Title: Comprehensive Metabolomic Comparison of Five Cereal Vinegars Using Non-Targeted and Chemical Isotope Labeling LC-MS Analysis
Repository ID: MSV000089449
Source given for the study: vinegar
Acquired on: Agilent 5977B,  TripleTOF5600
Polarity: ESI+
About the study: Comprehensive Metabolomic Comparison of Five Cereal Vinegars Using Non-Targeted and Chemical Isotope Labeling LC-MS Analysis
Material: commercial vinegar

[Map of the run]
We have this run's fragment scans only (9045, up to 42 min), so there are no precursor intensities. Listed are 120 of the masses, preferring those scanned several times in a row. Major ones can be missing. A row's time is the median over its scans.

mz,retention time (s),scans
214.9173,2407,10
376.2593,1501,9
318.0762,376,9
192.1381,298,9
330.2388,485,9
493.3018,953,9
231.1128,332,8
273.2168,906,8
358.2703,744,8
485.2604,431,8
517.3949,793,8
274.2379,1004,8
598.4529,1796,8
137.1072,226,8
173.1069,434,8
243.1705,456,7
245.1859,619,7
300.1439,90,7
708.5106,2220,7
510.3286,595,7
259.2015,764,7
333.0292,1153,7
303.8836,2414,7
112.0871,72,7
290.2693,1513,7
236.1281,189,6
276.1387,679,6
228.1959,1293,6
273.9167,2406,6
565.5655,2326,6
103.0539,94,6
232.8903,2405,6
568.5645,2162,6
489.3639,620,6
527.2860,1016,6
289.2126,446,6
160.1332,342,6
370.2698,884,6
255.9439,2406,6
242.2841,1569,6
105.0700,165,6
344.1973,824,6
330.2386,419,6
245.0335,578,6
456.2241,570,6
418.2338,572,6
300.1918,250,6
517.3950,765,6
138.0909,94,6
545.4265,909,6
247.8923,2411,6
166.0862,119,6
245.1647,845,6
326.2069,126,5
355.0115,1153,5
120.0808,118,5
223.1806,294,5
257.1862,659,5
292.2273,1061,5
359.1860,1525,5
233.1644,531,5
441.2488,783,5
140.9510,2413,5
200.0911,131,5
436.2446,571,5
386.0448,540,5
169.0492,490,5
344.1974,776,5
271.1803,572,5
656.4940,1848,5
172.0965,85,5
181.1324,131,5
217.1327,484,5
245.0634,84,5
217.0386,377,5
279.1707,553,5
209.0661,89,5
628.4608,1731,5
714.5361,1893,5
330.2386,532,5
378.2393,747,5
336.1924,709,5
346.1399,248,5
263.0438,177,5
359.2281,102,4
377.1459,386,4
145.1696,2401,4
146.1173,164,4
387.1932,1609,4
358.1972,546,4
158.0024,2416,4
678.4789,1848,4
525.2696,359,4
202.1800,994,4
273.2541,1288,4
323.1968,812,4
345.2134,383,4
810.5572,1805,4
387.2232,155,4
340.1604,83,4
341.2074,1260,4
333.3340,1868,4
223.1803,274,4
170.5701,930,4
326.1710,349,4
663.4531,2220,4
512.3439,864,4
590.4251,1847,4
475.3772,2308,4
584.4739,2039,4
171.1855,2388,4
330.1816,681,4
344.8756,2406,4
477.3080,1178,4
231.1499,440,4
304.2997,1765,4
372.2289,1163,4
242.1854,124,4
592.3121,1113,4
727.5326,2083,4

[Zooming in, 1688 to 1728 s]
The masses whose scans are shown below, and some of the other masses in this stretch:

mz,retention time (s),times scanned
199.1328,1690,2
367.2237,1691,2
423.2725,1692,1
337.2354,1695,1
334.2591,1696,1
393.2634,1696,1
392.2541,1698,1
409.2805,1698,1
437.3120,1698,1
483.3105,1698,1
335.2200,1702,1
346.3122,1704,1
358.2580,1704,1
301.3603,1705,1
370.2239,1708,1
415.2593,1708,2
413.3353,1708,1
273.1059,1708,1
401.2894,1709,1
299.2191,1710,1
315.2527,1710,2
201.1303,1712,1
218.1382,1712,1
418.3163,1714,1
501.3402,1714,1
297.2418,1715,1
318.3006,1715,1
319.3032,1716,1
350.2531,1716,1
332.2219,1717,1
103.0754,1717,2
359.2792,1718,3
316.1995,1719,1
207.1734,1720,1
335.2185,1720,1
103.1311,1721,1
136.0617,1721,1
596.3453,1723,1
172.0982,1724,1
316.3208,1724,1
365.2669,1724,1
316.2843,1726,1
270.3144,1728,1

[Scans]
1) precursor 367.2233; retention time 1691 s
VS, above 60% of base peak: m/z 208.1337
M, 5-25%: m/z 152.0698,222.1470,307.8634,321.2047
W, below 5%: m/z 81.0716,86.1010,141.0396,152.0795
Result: Ranked ion formulas (unconfirmed): C19H31N2O5+, score 0.12.

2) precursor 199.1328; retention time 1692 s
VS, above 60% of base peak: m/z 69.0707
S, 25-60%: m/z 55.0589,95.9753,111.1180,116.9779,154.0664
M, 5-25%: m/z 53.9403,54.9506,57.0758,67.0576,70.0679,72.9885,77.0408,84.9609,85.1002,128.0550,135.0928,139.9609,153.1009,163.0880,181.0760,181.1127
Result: Tentative composition C11H19O3+. Some main peaks are unassigned, so the spectrum may be mixed.

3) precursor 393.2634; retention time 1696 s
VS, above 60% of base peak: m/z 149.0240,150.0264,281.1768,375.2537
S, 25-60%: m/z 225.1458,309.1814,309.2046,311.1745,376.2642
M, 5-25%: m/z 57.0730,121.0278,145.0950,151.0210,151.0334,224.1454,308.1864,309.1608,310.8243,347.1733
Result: Tentative composition C23H37O5+.
Peak assignments: 121.0278 C7H5O2+; 149.0240 C8H5O3+; 281.1768 C16H25O4+; 309.2046 C18H29O4+ loss of C5H8O; 375.2537 C23H35O4+ loss of H2O; 376.2642 C23H36O4+•

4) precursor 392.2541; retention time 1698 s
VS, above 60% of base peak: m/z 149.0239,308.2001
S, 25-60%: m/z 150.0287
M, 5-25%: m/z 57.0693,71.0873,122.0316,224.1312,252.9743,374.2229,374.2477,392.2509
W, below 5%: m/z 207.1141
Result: Tentative composition C21H34N3O4+. Another ion of the same compound would help confirm this.

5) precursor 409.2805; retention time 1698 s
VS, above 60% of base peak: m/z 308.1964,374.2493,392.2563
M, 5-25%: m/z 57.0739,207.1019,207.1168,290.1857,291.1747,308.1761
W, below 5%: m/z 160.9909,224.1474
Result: Tentative composition C21H37N4O4+.
Chance of each structure for C21H33N3O4 [M+NH4]+: CC(C)(C)C(=O)Nc1cc(NC(=O)C(C)(C)C)c(O)c(NC(=O)C(C)(C)C)c1 (in silico) (0.17); none of these (0.83)
Peak assignments: 207.1019 C12H15O3+; 207.1168 C16H15+; 290.1857 C16H24N3O2+; 308.1964 C16H26N3O3+; 392.2563 C21H34N3O4+ loss of NH3

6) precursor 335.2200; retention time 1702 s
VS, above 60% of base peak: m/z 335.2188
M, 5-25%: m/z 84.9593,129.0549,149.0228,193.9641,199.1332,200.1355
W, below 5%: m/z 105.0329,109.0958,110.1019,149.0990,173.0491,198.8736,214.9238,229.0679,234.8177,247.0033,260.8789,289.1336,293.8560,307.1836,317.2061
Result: Not annotated.

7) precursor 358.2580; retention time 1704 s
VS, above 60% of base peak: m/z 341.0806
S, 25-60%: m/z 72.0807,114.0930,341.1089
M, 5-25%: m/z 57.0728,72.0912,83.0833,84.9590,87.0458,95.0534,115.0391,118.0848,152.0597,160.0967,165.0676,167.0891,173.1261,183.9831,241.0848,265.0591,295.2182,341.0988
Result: Fragments with one fitting formula: 115.0391 C5H7O3+, 72.0807 C4H10N+.

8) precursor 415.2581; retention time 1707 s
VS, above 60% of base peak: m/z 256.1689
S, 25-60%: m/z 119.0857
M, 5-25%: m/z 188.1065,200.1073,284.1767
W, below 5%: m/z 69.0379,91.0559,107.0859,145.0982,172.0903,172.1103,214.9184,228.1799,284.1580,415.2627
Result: Fragments with one fitting formula: 119.0857 C9H11+. Ranked ion formulas (unconfirmed): C24H35N2O4+, score 0.28.

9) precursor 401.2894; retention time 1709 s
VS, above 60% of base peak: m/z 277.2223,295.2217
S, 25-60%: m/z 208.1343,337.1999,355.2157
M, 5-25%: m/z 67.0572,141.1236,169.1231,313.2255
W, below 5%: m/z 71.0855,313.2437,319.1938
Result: Tentative composition C22H41O6+. Some main peaks are unassigned, so the spectrum may be mixed.

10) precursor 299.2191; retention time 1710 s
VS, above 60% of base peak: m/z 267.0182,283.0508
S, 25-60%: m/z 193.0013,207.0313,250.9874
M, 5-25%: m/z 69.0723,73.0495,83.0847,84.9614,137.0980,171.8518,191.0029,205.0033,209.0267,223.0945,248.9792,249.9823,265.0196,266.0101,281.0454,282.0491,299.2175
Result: Fragments with one fitting formula: 83.0847 C6H11+.

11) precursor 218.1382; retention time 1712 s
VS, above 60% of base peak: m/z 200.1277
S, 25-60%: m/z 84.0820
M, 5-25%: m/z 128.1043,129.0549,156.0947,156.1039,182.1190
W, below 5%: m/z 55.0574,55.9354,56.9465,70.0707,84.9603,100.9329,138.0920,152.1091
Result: Ion formula C10H20NO4+; adduct and structure open.
Peak assignments: 84.0820 C5H10N+; 129.0549 C6H9O3+ loss of C4H11NO; 182.1190 C10H16NO2+ loss of 2 H2O; 200.1277 C10H18NO3+ loss of H2O

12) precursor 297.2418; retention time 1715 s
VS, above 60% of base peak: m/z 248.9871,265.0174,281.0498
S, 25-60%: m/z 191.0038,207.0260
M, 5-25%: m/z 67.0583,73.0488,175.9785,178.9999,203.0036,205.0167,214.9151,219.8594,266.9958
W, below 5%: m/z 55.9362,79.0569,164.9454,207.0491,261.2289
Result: Likely siloxane background ion.

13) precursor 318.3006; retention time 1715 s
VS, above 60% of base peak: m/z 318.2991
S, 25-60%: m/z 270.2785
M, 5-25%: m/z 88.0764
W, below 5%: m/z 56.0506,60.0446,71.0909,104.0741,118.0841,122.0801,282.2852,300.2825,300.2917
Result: Ion formula C18H40NO3+; adduct and structure open.
Chance of each structure for C18H39NO3 [M+H]+: N,N-bis(2-hydroxyethyl)tetradecan-1-amine oxide, CCCCCCCCCCCCCC[N+]([O-])(CCO)CCO (0.27); none of these (0.73)
Peak assignments: 60.0446 C2H6NO+; 88.0764 C4H10NO+; 270.2785 C17H36NO+ loss of CH4O2; 300.2917 C18H38NO2+ loss of H2O; 318.2991 C18H40NO3+ (precursor)

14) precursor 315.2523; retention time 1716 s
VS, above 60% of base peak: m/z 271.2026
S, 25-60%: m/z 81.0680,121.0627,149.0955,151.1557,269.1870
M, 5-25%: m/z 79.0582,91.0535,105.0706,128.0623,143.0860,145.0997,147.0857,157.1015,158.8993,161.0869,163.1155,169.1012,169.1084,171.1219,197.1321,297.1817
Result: Tentative composition C18H35O4+. This scan alone may not settle the call. Some main peaks are unassigned, so the spectrum may be mixed.

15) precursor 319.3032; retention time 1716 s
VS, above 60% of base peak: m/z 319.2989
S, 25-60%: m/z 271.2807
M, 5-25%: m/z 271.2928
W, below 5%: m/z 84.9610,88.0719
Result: Ion formula C18H40NO3+; adduct and structure open. The selected precursor is its M+1 isotope peak.

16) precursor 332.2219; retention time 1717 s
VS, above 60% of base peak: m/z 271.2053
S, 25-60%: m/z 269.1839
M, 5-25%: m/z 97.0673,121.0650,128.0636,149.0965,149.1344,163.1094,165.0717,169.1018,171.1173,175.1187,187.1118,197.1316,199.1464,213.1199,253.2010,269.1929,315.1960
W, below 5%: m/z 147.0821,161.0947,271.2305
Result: Fragments with one fitting formula: 171.1173 C13H15+, 169.1018 C13H13+.

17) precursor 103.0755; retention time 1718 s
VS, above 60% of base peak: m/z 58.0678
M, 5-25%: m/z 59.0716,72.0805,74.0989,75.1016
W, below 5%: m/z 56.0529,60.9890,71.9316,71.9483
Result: Ion formula C5H11O2+; adduct and structure open. Some main peaks are unassigned, so the spectrum may be mixed.

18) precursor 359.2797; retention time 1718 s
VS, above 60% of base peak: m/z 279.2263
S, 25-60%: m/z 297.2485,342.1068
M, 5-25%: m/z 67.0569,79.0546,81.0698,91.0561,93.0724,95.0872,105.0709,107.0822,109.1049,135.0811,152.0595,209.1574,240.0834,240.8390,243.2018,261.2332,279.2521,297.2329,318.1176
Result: Fragments with one fitting formula: 135.0811 C9H11O+, 105.0709 C8H9+, 81.0698 C6H9+, 79.0546 C6H7+.

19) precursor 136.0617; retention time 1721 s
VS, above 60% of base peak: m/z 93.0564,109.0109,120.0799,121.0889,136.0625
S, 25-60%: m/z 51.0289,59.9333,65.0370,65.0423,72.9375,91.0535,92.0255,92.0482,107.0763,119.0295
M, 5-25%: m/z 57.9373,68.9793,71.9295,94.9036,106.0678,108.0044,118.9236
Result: Tentative composition C5H6N5+. Some main peaks are unassigned, so the spectrum may be mixed.

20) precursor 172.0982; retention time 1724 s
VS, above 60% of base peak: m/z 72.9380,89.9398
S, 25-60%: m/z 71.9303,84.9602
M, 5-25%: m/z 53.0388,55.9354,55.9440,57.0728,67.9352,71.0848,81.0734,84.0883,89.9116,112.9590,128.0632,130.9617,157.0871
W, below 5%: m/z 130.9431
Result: Fragments with one fitting formula: 157.0871 C8H13O3+, 53.0388 C4H5+.

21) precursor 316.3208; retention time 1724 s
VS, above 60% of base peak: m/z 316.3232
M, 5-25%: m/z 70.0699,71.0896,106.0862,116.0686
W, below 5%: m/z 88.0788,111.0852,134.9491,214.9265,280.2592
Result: Tentative composition C19H42NO2+.

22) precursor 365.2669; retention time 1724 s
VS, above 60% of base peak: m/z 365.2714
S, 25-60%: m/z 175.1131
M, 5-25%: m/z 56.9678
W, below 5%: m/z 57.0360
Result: Tentative composition C22H37O4+.
Peak assignments: 175.1131 C12H15O+; 365.2714 C22H37O4+ (precursor)

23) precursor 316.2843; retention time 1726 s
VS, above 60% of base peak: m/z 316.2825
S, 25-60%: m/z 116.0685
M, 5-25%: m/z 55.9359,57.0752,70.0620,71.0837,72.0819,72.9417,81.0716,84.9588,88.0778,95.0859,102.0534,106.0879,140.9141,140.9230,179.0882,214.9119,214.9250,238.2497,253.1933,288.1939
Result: Fragments with one fitting formula: 95.0859 C7H11+, 72.0819 C4H10N+.

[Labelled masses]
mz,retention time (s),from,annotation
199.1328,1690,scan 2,tentatively C11H19O3+ (the spectrum may be mixed)
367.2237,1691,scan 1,no label
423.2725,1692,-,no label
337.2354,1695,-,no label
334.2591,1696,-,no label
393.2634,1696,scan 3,tentatively C23H37O5+
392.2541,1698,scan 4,tentatively C21H34N3O4+
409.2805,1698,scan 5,tentatively C21H37N4O4+
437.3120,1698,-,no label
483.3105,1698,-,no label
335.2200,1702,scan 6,no label
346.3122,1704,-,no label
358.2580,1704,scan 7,no label
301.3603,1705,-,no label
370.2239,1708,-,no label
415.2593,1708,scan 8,no label
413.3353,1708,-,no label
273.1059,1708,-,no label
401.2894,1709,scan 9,tentatively C22H41O6+ (the spectrum may be mixed)
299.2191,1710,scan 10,no label
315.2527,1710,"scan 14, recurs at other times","tentatively C18H35O4+ (the spectrum may be mixed) (perhaps background, or a peak's tail)"
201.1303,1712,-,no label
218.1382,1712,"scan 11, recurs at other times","C10H20NO4+ (perhaps background, or a peak's tail)"
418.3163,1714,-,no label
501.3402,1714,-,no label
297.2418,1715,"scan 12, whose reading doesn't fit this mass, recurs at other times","no label (perhaps background, or a peak's tail)"
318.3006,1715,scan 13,C18H40NO3+
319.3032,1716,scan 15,perhaps an isotope peak of C18H40NO3+
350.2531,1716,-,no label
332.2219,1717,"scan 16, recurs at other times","no label (perhaps background, or a peak's tail)"
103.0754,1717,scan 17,probably C5H11O2+ (the spectrum may be mixed)
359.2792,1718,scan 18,no label
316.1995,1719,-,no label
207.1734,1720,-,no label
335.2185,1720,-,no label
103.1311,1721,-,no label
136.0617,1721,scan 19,tentatively C5H6N5+ (the spectrum may be mixed)
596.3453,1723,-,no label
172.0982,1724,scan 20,no label
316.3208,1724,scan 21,tentatively C19H42NO2+
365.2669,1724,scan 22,tentatively C22H37O4+
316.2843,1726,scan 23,no label
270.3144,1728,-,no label